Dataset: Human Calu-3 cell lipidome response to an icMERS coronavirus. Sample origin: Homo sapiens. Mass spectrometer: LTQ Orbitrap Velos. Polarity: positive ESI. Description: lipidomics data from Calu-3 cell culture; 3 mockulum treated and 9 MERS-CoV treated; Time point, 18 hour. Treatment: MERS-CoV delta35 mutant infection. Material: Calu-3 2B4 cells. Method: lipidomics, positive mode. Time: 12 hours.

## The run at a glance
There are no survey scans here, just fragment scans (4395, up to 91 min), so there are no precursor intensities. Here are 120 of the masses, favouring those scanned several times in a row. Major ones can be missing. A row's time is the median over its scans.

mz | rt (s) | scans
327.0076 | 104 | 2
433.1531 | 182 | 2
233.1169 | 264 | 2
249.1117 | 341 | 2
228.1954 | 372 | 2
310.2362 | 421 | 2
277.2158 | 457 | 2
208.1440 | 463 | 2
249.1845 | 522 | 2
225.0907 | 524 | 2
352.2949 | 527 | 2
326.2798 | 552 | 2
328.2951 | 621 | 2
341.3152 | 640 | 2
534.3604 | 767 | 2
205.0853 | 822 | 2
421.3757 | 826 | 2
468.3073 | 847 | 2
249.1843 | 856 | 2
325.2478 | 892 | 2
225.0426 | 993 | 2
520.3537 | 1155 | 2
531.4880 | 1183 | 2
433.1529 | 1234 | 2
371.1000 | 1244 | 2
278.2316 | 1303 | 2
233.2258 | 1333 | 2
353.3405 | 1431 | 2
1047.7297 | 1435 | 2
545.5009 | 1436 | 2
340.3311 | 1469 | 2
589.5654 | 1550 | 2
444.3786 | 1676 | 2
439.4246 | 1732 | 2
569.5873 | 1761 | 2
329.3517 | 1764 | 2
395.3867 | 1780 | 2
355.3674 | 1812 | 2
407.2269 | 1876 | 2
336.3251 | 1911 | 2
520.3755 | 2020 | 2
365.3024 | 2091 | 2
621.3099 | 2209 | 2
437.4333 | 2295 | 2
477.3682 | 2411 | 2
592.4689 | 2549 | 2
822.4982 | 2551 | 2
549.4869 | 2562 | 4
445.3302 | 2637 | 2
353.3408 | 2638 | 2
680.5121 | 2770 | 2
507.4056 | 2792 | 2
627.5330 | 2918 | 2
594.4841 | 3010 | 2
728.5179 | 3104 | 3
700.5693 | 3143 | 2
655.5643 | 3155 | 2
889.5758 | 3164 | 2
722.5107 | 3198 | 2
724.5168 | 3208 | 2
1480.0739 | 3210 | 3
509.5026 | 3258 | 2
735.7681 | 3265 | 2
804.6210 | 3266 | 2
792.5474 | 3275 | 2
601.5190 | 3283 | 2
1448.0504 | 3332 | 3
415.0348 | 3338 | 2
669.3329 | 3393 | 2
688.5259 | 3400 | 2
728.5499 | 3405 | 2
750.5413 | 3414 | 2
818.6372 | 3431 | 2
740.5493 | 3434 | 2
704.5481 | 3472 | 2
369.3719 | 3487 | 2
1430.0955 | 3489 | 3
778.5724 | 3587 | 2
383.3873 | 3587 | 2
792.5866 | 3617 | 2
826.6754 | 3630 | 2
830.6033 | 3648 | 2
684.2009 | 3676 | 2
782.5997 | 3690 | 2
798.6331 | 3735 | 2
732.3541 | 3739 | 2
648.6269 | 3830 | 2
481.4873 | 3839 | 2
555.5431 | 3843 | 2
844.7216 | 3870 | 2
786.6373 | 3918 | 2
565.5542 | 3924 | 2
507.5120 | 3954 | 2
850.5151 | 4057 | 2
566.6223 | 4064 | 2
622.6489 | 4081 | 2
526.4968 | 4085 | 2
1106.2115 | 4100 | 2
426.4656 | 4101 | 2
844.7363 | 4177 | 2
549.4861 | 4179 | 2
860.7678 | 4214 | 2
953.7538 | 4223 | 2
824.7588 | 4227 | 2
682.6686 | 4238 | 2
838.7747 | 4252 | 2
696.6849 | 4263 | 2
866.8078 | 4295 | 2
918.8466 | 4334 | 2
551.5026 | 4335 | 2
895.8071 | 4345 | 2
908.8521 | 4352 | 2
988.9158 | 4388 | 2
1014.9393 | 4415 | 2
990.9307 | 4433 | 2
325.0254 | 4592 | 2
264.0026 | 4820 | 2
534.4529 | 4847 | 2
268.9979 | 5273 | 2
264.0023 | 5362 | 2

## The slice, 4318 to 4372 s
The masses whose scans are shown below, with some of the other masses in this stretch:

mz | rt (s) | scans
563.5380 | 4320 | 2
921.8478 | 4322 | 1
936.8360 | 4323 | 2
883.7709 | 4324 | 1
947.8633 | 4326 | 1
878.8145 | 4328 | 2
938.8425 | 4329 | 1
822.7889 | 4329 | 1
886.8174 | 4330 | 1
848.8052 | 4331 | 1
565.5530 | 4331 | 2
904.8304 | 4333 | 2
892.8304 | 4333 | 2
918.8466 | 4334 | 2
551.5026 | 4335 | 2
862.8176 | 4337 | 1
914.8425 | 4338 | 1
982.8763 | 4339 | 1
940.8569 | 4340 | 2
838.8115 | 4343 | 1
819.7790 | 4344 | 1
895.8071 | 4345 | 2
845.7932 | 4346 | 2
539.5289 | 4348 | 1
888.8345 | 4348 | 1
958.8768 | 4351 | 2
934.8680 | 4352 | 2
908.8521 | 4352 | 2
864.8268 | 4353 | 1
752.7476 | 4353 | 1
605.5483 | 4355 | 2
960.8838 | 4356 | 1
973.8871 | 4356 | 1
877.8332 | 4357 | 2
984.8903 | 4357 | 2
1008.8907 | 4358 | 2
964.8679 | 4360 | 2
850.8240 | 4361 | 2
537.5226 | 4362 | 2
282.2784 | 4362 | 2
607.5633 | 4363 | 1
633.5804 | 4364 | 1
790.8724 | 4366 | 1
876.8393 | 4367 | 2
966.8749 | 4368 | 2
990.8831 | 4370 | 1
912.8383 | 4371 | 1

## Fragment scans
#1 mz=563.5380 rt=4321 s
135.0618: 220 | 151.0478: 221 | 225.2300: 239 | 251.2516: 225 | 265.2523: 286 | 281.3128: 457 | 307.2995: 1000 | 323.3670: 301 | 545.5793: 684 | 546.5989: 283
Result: Ion formula probably C37H71O3+.

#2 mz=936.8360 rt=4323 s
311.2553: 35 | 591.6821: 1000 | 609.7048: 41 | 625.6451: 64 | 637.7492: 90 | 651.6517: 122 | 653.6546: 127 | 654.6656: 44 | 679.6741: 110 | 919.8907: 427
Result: Ion formula probably C61H110NO5+. A better scan would help confirm this.

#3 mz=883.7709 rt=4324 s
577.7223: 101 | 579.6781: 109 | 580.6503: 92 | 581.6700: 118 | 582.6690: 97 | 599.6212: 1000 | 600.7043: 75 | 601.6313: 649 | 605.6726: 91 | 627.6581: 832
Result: Composition C55H104NaO6+; not identified further. A better scan would help confirm this.

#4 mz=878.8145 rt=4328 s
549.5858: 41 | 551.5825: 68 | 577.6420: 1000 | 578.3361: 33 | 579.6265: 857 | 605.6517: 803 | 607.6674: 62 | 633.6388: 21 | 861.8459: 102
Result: Ion formula probably C55H108NO6+. A better scan would help confirm this.

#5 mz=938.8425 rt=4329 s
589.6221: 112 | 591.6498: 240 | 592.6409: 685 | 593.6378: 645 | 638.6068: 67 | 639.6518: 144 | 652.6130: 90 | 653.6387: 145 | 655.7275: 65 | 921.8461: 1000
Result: Ion formula probably C61H110NO5+. What was isolated is the M+2 isotope of that ion.

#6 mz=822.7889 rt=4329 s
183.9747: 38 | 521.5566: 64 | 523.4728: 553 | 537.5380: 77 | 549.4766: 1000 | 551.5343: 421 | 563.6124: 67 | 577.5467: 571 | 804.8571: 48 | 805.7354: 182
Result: Ion formula probably C52H104NO5+.

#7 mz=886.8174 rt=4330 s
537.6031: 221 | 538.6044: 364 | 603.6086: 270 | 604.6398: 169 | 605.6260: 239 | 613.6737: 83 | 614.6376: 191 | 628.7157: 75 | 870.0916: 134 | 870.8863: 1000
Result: Ion formula probably C57H108NO5+. A better scan would help confirm this.

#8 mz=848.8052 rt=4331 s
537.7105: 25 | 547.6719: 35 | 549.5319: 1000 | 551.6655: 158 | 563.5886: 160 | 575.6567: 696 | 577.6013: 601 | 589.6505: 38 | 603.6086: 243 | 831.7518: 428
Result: Ion formula probably C54H106NO5+.

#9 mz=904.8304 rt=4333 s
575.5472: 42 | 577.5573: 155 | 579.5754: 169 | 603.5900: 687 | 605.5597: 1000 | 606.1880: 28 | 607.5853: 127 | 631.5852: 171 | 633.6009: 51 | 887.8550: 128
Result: Ion formula probably C57H110NO6+. A better scan would help confirm this.

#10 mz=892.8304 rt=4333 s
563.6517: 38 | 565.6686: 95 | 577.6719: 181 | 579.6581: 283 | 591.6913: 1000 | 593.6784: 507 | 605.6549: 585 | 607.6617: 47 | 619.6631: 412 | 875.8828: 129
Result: Ion formula probably C56H110NO6+. A better scan would help confirm this.

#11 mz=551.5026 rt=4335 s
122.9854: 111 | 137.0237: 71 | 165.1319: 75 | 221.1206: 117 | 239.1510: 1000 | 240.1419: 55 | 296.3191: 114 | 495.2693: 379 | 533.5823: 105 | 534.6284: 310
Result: Composition C35H67O4+; not identified further. A better scan would help confirm this.

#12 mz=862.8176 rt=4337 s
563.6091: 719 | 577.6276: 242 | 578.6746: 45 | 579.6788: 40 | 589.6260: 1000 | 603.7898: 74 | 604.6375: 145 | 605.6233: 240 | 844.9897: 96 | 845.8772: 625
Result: Ion formula probably C55H108NO5+.
Annotated peaks: 605.6233: C41H81O2+; 604.6375: C41H82NO+; 589.6260: C41H81O+; 577.6276: C40H81O+

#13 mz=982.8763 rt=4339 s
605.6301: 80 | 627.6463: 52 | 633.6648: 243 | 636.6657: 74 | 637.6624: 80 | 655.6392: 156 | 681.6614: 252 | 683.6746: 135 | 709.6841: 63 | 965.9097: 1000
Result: Ion formula probably C63H116NO6+. Much of the strong signal is not assigned to this ion.

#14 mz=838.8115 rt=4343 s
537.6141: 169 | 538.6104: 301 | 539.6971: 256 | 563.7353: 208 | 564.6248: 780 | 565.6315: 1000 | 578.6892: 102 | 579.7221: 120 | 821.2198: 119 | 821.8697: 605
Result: Ion formula probably C53H106NO5+. What was isolated is the M+2 isotope of that ion.

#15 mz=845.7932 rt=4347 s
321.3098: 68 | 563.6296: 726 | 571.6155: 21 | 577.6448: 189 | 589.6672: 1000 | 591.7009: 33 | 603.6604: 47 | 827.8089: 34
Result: Ion formula probably C55H105O5+. A better scan would help confirm this.

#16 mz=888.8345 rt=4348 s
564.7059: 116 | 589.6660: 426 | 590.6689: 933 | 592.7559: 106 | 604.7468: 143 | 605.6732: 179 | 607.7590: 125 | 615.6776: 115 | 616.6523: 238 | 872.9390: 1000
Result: Ion formula probably C57H110NO5+. A better scan would help confirm this.

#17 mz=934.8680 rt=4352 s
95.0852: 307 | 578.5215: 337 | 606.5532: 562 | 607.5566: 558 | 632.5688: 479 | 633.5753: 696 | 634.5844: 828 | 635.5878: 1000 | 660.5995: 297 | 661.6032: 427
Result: Composition C59H114NO6+; not identified further. What was isolated is the M+2 isotope of that ion.

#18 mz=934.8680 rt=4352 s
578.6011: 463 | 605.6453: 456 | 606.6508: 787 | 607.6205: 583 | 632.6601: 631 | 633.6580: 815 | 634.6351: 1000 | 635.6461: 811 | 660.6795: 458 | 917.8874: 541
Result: Ion formula probably C59H114NO6+. What was isolated is the M+2 isotope of that ion.

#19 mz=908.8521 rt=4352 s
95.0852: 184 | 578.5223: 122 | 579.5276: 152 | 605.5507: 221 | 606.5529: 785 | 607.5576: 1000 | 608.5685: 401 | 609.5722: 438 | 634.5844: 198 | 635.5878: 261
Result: Composition C57H112NO6+; not identified further. What was isolated is the M+2 isotope of that ion.

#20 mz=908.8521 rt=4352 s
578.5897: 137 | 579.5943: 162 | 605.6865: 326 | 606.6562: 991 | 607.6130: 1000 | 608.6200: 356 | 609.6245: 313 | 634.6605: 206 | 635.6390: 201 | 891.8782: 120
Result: Ion formula probably C57H112NO6+. What was isolated is the M+2 isotope of that ion.

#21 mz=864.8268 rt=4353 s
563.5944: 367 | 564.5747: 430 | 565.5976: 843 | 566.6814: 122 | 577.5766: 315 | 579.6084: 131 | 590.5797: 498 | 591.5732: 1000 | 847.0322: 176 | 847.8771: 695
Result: Ion formula probably C55H108NO5+. What was isolated is the M+2 isotope of that ion.

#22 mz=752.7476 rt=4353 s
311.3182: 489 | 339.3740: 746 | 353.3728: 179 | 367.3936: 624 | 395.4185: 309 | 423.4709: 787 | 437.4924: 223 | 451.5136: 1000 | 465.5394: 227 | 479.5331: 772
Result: Ion formula probably C48H98NO4+. A better scan would help confirm this. Much of the strong signal is not assigned to this ion.

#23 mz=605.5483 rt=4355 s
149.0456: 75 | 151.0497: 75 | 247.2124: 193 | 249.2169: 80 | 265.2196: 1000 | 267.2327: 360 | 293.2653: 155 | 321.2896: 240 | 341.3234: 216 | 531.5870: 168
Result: Composition C39H73O4+; not identified further. A better scan would help confirm this.

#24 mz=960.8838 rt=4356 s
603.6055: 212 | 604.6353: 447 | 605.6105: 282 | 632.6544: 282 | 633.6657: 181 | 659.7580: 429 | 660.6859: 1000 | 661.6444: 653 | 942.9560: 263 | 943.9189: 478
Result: Ion formula probably C61H116NO6+. What was isolated is the M+2 isotope of that ion.

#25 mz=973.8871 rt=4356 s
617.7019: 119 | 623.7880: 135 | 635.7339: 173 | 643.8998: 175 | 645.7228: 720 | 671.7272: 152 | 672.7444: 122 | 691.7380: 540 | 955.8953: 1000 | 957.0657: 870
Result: Ion formula probably C61H117N2O6+. This ion alone may not settle the call.

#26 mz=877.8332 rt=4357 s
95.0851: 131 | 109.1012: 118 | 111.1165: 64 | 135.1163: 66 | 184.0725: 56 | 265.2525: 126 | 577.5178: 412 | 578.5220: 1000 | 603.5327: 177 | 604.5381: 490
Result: Low-mass fragments fit 135.1163 C10H15+, 111.1165 C8H15+, 109.1012 C8H13+, 95.0851 C7H11+. No formula scored well. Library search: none.

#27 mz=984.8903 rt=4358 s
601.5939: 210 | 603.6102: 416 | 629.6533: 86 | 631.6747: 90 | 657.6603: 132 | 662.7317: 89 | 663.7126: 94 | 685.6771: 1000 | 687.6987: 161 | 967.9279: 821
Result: Ion formula probably C63H118NO6+. A better scan would help confirm this.

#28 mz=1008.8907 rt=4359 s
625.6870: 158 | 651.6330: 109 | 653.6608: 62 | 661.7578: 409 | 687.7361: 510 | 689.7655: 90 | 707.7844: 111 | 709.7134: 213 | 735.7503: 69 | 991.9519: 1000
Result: Ion formula probably C65H118NO6+.

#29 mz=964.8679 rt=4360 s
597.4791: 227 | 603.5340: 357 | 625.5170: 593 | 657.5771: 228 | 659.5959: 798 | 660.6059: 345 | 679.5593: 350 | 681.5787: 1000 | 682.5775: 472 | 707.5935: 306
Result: Ion formula probably C63H114NO5+. A better scan would help confirm this.
Annotated peaks: 707.5935: C47H79O4+; 682.5775: C44H76NO4+; 681.5787: C45H77O4+; 660.6059: C46H78NO+; 659.5959: C43H79O4+; 625.5170: C41H69O4+; 603.5340: C39H71O4+

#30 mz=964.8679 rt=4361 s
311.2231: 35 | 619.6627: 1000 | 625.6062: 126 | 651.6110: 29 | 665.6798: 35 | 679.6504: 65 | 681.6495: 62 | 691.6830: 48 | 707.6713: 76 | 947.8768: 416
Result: Ion formula probably C63H114NO5+. A better scan would help confirm this.
Annotated peaks: 707.6713: C49H87O2+

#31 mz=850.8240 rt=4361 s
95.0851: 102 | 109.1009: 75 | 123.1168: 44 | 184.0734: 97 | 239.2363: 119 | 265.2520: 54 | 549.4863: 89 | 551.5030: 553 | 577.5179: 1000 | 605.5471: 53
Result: Ion formula probably C54H108NO5+. A better scan would help confirm this. Much of the strong signal is not assigned to this ion.

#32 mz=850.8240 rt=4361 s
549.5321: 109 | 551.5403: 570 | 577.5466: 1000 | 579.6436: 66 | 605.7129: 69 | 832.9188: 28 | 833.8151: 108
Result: Ion formula probably C54H108NO5+. A better scan would help confirm this.

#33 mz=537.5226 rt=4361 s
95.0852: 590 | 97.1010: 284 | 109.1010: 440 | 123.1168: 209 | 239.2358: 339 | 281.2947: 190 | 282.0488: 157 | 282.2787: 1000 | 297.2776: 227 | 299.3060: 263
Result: Low-mass fragments fit 123.1168 C9H15+, 109.1010 C8H13+, 97.1010 C7H13+, 95.0852 C7H11+. No formula scored well. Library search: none.

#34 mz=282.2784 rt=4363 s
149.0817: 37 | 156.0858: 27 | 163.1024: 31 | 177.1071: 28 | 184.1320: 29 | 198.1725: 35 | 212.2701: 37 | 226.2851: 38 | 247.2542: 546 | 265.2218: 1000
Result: Ion formula probably C18H36NO+. Much of the strong signal is not assigned to this ion.

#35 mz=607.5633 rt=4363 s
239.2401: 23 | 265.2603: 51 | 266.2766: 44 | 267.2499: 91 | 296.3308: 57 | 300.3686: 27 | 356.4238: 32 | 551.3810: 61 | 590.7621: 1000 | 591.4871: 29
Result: Composition C39H75O4+; not identified further. A better scan would help confirm this.

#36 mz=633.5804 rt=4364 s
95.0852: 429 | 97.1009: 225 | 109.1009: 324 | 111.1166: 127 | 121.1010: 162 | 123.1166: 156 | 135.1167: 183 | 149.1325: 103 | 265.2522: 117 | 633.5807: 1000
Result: Ion formula probably C41H77O4+.
Annotated peaks: 633.5807: precursor; 265.2522: C18H33O+; 149.1325: C11H17+; 135.1167: C10H15+; 123.1166: C9H15+; 121.1010: C9H13+; 111.1166: C8H15+; 109.1009: C8H13+; 97.1009: C7H13+; 95.0852: C7H11+

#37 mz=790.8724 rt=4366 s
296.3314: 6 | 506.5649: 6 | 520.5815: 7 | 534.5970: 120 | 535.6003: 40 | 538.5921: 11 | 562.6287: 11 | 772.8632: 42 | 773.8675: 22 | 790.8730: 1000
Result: [M+H]+ of C54H111NO; a weak lead is N,N-dioctadecyloctadecan-1-amine oxide, CCCCCCCCCCCCCCCCCC[N+]([O-])(CCCCCCCCCCCCCCCCCC)CCCCCCCCCCCCCCCCCC or something close to it.
Annotated peaks: 790.8730: precursor; 772.8632: C54H110N+ (H2O lost); 562.6287: C39H80N+; 538.5921: C36H76NO+; 534.5970: C37H76N+; 520.5815: C36H74N+; 506.5649: C35H72N+; 296.3314: C20H42N+

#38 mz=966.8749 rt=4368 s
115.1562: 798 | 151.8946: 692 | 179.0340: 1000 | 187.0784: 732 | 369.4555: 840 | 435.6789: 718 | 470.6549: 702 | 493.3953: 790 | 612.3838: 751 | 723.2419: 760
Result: Ion formula probably C63H114NO5+. What was isolated is the M+2 isotope of that ion.

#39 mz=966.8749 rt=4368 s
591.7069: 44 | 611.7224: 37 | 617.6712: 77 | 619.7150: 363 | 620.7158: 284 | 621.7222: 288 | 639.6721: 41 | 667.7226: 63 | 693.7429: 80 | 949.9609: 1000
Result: Ion formula probably C63H114NO5+. What was isolated is the M+2 isotope of that ion.

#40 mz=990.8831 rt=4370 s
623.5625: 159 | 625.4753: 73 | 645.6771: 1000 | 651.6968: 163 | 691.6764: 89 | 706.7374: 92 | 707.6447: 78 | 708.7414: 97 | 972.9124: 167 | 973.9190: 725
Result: Ion formula probably C65H116NO5+. A better scan would help confirm this.
Annotated peaks: 691.6764: C49H87O+

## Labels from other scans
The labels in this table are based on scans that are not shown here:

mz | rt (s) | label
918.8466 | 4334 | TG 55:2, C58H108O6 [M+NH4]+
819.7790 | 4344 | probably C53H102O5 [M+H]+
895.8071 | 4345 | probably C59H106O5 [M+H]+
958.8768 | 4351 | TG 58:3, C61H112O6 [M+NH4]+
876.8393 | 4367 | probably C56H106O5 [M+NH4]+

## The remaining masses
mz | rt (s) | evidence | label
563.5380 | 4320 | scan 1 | tentatively C37H71O3+
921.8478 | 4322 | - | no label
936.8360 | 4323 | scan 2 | tentatively C61H110NO5+
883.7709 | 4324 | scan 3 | probably C55H104NaO6+
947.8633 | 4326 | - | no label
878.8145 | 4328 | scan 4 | tentatively C55H108NO6+
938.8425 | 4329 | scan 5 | perhaps an isotope peak of C61H110NO5+
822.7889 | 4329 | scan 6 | tentatively C52H104NO5+
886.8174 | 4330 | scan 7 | tentatively C57H108NO5+
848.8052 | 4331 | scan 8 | tentatively C54H106NO5+
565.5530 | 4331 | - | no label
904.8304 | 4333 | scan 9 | tentatively C57H110NO6+
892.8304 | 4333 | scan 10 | tentatively C56H110NO6+
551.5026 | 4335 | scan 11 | probably C35H67O4+
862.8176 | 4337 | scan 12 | tentatively C55H108NO5+
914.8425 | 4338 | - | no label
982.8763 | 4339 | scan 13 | tentatively C63H116NO6+ (the spectrum may be mixed)
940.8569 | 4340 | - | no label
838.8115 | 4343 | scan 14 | perhaps an isotope peak of C53H106NO5+
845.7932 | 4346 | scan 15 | tentatively C55H105O5+
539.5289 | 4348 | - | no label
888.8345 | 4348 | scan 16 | tentatively C57H110NO5+
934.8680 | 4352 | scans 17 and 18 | perhaps an isotope peak of C59H114NO6+
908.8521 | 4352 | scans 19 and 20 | perhaps an isotope peak of C57H112NO6+
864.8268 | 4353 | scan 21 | perhaps an isotope peak of C55H108NO5+
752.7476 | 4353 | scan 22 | tentatively C48H98NO4+ (the spectrum may be mixed)
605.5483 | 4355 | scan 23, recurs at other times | probably C39H73O4+ (perhaps background, or a peak's tail)
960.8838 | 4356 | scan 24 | perhaps an isotope peak of C61H116NO6+
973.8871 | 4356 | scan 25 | tentatively C61H117N2O6+
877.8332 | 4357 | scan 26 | no label
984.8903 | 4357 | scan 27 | tentatively C63H118NO6+
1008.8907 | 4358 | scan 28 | tentatively C65H118NO6+
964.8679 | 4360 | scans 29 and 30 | tentatively C63H114NO5+
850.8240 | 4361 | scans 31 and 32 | tentatively C54H108NO5+ (the spectrum may be mixed)
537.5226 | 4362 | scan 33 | no label
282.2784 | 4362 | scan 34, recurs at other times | tentatively C18H36NO+ (the spectrum may be mixed) (perhaps background, or a peak's tail)
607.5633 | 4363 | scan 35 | probably C39H75O4+
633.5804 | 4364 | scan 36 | tentatively C41H77O4+
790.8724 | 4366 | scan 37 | tentatively N,N-dioctadecyloctadecan-1-amine oxide or an isomer, C54H111NO [M+H]+, usually a lab contaminant
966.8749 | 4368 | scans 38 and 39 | perhaps an isotope peak of C63H114NO5+
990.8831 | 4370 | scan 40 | tentatively C65H116NO5+
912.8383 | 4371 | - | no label